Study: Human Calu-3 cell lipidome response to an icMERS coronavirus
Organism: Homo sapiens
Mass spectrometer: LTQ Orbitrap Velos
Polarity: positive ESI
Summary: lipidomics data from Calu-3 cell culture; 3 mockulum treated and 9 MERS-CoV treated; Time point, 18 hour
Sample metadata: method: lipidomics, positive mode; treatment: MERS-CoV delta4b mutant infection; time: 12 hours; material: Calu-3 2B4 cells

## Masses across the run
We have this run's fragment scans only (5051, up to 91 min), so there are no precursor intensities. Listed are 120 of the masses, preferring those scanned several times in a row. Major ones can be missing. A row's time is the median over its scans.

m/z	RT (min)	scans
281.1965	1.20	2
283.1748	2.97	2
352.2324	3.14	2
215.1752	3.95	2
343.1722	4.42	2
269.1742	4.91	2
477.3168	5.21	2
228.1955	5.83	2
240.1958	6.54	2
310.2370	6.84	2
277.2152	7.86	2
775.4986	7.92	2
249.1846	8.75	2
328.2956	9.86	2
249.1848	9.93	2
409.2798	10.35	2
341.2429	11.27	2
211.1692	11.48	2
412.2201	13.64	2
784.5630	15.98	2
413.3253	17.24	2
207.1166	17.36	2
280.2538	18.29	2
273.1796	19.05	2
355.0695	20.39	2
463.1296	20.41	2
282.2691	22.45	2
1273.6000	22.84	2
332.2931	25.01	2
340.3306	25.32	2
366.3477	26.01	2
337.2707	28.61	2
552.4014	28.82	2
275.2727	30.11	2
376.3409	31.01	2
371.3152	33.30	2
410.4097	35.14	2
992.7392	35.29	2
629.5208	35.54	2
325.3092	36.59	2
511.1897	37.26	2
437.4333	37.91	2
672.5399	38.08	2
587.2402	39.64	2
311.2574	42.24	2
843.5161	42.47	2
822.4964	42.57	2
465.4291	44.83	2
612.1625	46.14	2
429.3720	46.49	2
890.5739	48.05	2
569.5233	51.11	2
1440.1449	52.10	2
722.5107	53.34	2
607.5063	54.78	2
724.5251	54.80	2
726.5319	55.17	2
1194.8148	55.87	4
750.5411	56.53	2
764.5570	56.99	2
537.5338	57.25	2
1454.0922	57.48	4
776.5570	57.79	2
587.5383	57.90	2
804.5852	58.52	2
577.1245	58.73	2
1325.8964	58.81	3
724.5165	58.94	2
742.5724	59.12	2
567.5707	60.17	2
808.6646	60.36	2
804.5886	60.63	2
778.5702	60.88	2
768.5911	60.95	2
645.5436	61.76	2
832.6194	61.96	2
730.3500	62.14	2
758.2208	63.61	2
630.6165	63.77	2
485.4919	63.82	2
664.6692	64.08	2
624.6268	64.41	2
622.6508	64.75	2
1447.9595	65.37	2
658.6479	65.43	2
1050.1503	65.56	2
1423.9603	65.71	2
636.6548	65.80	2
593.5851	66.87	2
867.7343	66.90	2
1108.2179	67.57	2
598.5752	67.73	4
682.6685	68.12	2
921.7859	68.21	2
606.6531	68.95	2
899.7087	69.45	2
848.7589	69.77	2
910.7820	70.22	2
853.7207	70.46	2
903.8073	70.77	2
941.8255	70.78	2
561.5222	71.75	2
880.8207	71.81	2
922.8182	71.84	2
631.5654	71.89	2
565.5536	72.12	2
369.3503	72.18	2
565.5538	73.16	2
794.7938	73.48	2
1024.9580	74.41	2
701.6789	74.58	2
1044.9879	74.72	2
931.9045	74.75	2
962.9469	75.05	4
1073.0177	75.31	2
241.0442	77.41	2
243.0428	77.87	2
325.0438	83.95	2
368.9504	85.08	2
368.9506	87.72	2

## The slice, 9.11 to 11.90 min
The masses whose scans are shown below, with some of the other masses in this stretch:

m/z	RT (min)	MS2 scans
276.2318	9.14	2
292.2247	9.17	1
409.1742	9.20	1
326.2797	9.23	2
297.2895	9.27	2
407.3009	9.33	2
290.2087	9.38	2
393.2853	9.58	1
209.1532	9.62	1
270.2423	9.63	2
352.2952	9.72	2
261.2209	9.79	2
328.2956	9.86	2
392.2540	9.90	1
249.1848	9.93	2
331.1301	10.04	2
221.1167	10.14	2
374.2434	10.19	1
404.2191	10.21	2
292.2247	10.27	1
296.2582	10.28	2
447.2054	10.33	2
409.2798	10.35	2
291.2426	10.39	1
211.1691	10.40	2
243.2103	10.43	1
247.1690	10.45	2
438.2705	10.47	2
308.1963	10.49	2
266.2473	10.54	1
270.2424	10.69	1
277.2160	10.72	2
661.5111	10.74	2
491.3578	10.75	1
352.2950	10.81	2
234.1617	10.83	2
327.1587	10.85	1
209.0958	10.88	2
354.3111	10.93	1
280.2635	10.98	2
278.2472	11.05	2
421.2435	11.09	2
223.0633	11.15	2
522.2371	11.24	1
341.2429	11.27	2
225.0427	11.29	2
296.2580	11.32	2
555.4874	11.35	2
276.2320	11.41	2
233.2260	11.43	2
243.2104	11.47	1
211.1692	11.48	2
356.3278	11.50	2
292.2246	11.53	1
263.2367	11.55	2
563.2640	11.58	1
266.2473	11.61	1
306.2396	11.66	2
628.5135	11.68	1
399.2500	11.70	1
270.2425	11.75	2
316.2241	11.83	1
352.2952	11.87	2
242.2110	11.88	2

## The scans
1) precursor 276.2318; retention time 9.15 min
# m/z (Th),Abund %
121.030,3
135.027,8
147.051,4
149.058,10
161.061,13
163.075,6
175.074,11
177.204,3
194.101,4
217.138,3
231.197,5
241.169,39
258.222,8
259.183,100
Ion formula C18H30NO+; adduct and structure open. A better scan would help confirm this. Much of the strong signal is not assigned to this ion.

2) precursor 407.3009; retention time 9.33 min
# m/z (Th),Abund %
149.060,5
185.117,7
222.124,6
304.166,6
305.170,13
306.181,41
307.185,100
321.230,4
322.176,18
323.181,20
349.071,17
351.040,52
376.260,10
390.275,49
Ion formula probably C22H39N4O3+. A better scan would help confirm this.

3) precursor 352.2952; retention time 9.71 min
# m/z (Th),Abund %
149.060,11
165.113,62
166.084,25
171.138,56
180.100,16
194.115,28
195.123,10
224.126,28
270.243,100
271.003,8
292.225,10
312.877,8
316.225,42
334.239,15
Ion formula probably C20H38N3O2+. A better scan would help confirm this.

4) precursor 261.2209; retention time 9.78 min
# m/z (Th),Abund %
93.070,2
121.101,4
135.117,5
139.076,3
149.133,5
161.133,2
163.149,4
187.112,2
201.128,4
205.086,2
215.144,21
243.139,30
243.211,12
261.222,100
Ion formula C18H29O+; adduct and structure open.

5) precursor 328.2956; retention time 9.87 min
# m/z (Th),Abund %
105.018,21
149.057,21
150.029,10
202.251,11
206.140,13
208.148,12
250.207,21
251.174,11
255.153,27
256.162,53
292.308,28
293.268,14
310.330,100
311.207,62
Small ions: 105.018 C3H5O4+.

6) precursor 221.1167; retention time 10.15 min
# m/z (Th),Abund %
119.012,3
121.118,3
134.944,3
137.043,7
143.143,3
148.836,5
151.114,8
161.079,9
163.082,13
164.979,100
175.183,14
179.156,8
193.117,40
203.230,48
Ion formula C13H17O3+; adduct and structure open. A better scan would help confirm this. Much of the strong signal is not assigned to this ion.

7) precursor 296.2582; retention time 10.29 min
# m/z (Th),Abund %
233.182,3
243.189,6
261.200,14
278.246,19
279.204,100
Ion formula probably C18H34NO2+. Another ion of the same compound would help confirm this. Much of the strong signal is not assigned to this ion.

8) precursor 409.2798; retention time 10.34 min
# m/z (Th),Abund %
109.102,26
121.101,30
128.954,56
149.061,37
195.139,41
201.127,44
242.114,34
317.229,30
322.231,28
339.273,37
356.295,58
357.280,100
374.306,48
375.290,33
Small ions: 121.101 C9H13+, 109.102 C8H13+.

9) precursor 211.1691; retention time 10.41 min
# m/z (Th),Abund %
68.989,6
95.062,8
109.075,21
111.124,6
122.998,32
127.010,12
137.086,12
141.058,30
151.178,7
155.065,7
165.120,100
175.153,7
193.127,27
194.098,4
Ion formula probably C13H23O2+. A better scan would help confirm this. Much of the strong signal is not assigned to this ion.

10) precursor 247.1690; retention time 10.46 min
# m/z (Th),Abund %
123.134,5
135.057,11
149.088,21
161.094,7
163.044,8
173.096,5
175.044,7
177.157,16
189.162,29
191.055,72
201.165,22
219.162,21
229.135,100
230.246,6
Ion formula C16H23O2+; adduct and structure open. A better scan would help confirm this. Much of the strong signal is not assigned to this ion.

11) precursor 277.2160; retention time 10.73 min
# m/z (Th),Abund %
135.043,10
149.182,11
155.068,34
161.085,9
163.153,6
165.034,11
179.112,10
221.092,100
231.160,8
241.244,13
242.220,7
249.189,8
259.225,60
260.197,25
Ion formula C18H29O2+; adduct and structure open. A better scan would help confirm this. Much of the strong signal is not assigned to this ion.

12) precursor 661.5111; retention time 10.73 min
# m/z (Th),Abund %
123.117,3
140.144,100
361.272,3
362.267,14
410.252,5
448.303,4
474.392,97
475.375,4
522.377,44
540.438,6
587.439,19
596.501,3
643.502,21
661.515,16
Losses from the precursor: H2O to 643.502. Small ions: 140.144 C9H18N+. Ranked ion formulas (unconfirmed): C37H70N2NaO6+, score 0.09.

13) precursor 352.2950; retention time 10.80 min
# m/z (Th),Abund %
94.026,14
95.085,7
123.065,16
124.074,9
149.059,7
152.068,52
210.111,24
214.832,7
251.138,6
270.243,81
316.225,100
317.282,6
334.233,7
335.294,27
Ion formula probably C20H38N3O2+. A better scan would help confirm this.

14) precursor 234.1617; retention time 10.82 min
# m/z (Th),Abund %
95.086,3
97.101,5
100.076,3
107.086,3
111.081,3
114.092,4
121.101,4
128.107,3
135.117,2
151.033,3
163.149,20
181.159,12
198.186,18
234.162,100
Ion formula probably C12H25ClNO+. A better scan would help confirm this.
Assigned peaks: 234.162 C12H25ClNO+ (precursor); 198.186 C12H24NO+ (HCl lost); 128.107 C7H14NO+; 121.101 C9H13+; 114.092 C6H12NO+; 111.081 C7H11O+; 107.086 C8H11+; 100.076 C5H10NO+; 97.101 C7H13+; 95.086 C7H11+

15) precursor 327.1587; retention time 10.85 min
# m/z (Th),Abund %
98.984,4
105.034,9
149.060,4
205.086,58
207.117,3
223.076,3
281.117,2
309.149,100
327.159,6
Ion formula C20H23O4+; adduct and structure open. Class: Organooxygen compounds.
Assigned peaks: 327.159 C20H23O4+ (precursor); 309.149 C20H21O3+ (H2O lost); 205.086 C12H13O3+; 105.034 C7H5O+

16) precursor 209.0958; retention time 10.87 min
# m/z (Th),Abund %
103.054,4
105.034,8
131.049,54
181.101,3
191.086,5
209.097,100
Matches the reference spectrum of Chalcone. Formula C15H12O, ion [M+H]+, structure O=C(C=Cc1ccccc1)c1ccccc1. (Linear 1,3-diarylpropanoids).
Assigned peaks: 209.097 C15H13O+ (precursor); 191.086 C15H11+ (H2O lost); 181.101 C14H13+ (CO lost); 131.049 C9H7O+ (C6H6 lost); 105.034 C7H5O+ benzoyl; 103.054 C8H7+ (*C=Cc1ccccc1)

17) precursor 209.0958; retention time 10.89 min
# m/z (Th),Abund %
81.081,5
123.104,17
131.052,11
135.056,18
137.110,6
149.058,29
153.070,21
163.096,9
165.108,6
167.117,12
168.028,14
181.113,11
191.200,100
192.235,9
Ion formula C15H13O+; adduct and structure open. A better scan would help confirm this. Much of the strong signal is not assigned to this ion.

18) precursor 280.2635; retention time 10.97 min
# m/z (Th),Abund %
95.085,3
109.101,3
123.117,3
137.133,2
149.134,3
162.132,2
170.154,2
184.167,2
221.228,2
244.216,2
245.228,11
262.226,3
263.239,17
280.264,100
Ion formula probably C18H34NO+.

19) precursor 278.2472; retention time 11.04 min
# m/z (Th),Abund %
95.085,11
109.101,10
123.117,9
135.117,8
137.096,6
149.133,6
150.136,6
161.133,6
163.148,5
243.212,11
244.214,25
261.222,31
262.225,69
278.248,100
Ion formula probably C18H32NO+.

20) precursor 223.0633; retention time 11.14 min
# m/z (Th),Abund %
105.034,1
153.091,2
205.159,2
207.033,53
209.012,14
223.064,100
Likely siloxane background ion.

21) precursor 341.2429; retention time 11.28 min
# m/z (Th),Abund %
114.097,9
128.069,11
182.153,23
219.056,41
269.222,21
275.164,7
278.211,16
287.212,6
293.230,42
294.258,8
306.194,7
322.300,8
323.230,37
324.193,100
Ion formula probably C18H33N2O4+. Much of the strong signal is not assigned to this ion.

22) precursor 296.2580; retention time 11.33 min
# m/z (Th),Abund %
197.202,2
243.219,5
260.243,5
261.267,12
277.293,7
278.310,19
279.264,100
Ion formula C18H34NO2+; adduct and structure open. A better scan would help confirm this. Much of the strong signal is not assigned to this ion.

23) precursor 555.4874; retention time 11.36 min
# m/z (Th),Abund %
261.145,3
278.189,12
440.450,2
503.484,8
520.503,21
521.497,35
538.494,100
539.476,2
Ion formula probably C36H63N2O2+. A better scan would help confirm this. Much of the strong signal is not assigned to this ion.

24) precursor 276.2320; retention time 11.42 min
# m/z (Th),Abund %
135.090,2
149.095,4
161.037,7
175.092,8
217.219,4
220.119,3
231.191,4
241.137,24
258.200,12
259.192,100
Ion formula C18H30NO+; adduct and structure open. A better scan would help confirm this.

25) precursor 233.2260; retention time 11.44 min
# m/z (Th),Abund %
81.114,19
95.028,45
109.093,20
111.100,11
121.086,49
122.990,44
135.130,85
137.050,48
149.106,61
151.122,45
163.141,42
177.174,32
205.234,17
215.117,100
Ion formula C17H29+; adduct and structure open. A better scan would help confirm this. Much of the strong signal is not assigned to this ion.

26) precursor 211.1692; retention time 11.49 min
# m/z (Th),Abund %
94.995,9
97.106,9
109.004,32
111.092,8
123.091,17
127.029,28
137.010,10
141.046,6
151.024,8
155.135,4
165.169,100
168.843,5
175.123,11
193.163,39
Ion formula C13H23O2+; adduct and structure open. A better scan would help confirm this. Much of the strong signal is not assigned to this ion.

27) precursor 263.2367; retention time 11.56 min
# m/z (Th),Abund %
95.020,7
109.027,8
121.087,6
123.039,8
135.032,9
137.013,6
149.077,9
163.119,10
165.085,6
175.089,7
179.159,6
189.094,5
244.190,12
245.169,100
Ion formula C18H31O+; adduct and structure open. A better scan would help confirm this. Much of the strong signal is not assigned to this ion.

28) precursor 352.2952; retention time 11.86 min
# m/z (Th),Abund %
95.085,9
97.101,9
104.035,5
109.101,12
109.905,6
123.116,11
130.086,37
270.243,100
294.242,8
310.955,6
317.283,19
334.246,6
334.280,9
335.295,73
Ion formula probably C20H38N3O2+. A better scan would help confirm this.
Assigned peaks: 317.283 C20H35N3+•; 270.243 C16H32NO2+ (C4H6N2 lost); 130.086 C6H12NO2+; 123.116 C9H15+; 109.101 C8H13+; 97.101 C7H13+; 95.085 C7H11+

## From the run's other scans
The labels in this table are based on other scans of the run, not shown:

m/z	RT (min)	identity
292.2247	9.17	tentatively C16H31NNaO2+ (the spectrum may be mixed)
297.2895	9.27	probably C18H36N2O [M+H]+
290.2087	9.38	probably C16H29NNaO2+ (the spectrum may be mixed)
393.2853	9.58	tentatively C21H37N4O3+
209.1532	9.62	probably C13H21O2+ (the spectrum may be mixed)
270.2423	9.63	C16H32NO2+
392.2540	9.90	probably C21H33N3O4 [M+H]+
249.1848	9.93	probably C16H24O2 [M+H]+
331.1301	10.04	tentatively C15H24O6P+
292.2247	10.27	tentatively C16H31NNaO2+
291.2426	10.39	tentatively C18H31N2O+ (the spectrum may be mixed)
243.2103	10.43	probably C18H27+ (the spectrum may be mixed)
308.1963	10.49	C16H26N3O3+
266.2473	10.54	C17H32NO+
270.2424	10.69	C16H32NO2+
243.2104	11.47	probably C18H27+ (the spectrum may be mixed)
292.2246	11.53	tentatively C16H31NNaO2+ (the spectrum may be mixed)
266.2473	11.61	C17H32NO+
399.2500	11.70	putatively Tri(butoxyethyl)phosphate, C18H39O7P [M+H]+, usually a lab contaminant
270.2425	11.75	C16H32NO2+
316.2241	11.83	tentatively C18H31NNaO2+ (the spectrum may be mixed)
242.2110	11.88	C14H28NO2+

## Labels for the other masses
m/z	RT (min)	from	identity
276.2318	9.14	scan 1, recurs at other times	probably C18H30NO+ (the spectrum may be mixed) (perhaps background, or a peak's tail)
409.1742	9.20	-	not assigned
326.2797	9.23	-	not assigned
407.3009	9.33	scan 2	tentatively C22H39N4O3+
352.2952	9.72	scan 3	tentatively C20H38N3O2+
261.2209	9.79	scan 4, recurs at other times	probably C18H29O+ (perhaps background, or a peak's tail)
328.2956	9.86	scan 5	not assigned
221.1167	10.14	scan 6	probably C13H17O3+ (the spectrum may be mixed)
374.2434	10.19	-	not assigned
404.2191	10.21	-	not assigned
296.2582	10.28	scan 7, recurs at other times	tentatively C18H34NO2+ (the spectrum may be mixed) (perhaps background, or a peak's tail)
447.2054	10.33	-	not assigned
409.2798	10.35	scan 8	not assigned
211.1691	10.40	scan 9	tentatively C13H23O2+ (the spectrum may be mixed)
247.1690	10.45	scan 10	probably C16H23O2+ (the spectrum may be mixed)
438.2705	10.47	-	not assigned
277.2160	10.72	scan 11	probably C18H29O2+ (the spectrum may be mixed)
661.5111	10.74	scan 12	not assigned
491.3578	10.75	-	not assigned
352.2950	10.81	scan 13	tentatively C20H38N3O2+
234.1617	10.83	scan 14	tentatively C12H25ClNO+
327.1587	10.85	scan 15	C20H23O4+
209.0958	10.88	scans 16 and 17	putatively Chalcone, C15H12O [M+H]+
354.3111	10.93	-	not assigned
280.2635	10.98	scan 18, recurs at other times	tentatively C18H34NO+ (perhaps background, or a peak's tail)
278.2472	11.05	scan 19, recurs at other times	tentatively C18H32NO+ (perhaps background, or a peak's tail)
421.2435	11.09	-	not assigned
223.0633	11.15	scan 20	probably a siloxane background ion
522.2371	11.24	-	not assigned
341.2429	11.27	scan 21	tentatively C18H33N2O4+ (the spectrum may be mixed)
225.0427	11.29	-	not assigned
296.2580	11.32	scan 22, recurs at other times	probably C18H34NO2+ (the spectrum may be mixed) (perhaps background, or a peak's tail)
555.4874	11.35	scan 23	tentatively C36H63N2O2+ (the spectrum may be mixed)
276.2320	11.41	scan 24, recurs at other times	probably C18H30NO+ (perhaps background, or a peak's tail)
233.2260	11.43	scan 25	probably C17H29+ (the spectrum may be mixed)
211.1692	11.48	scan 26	probably C13H23O2+ (the spectrum may be mixed)
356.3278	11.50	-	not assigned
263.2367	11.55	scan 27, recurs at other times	probably C18H31O+ (the spectrum may be mixed) (perhaps background, or a peak's tail)
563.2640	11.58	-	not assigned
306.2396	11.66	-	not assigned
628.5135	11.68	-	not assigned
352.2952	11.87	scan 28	tentatively C20H38N3O2+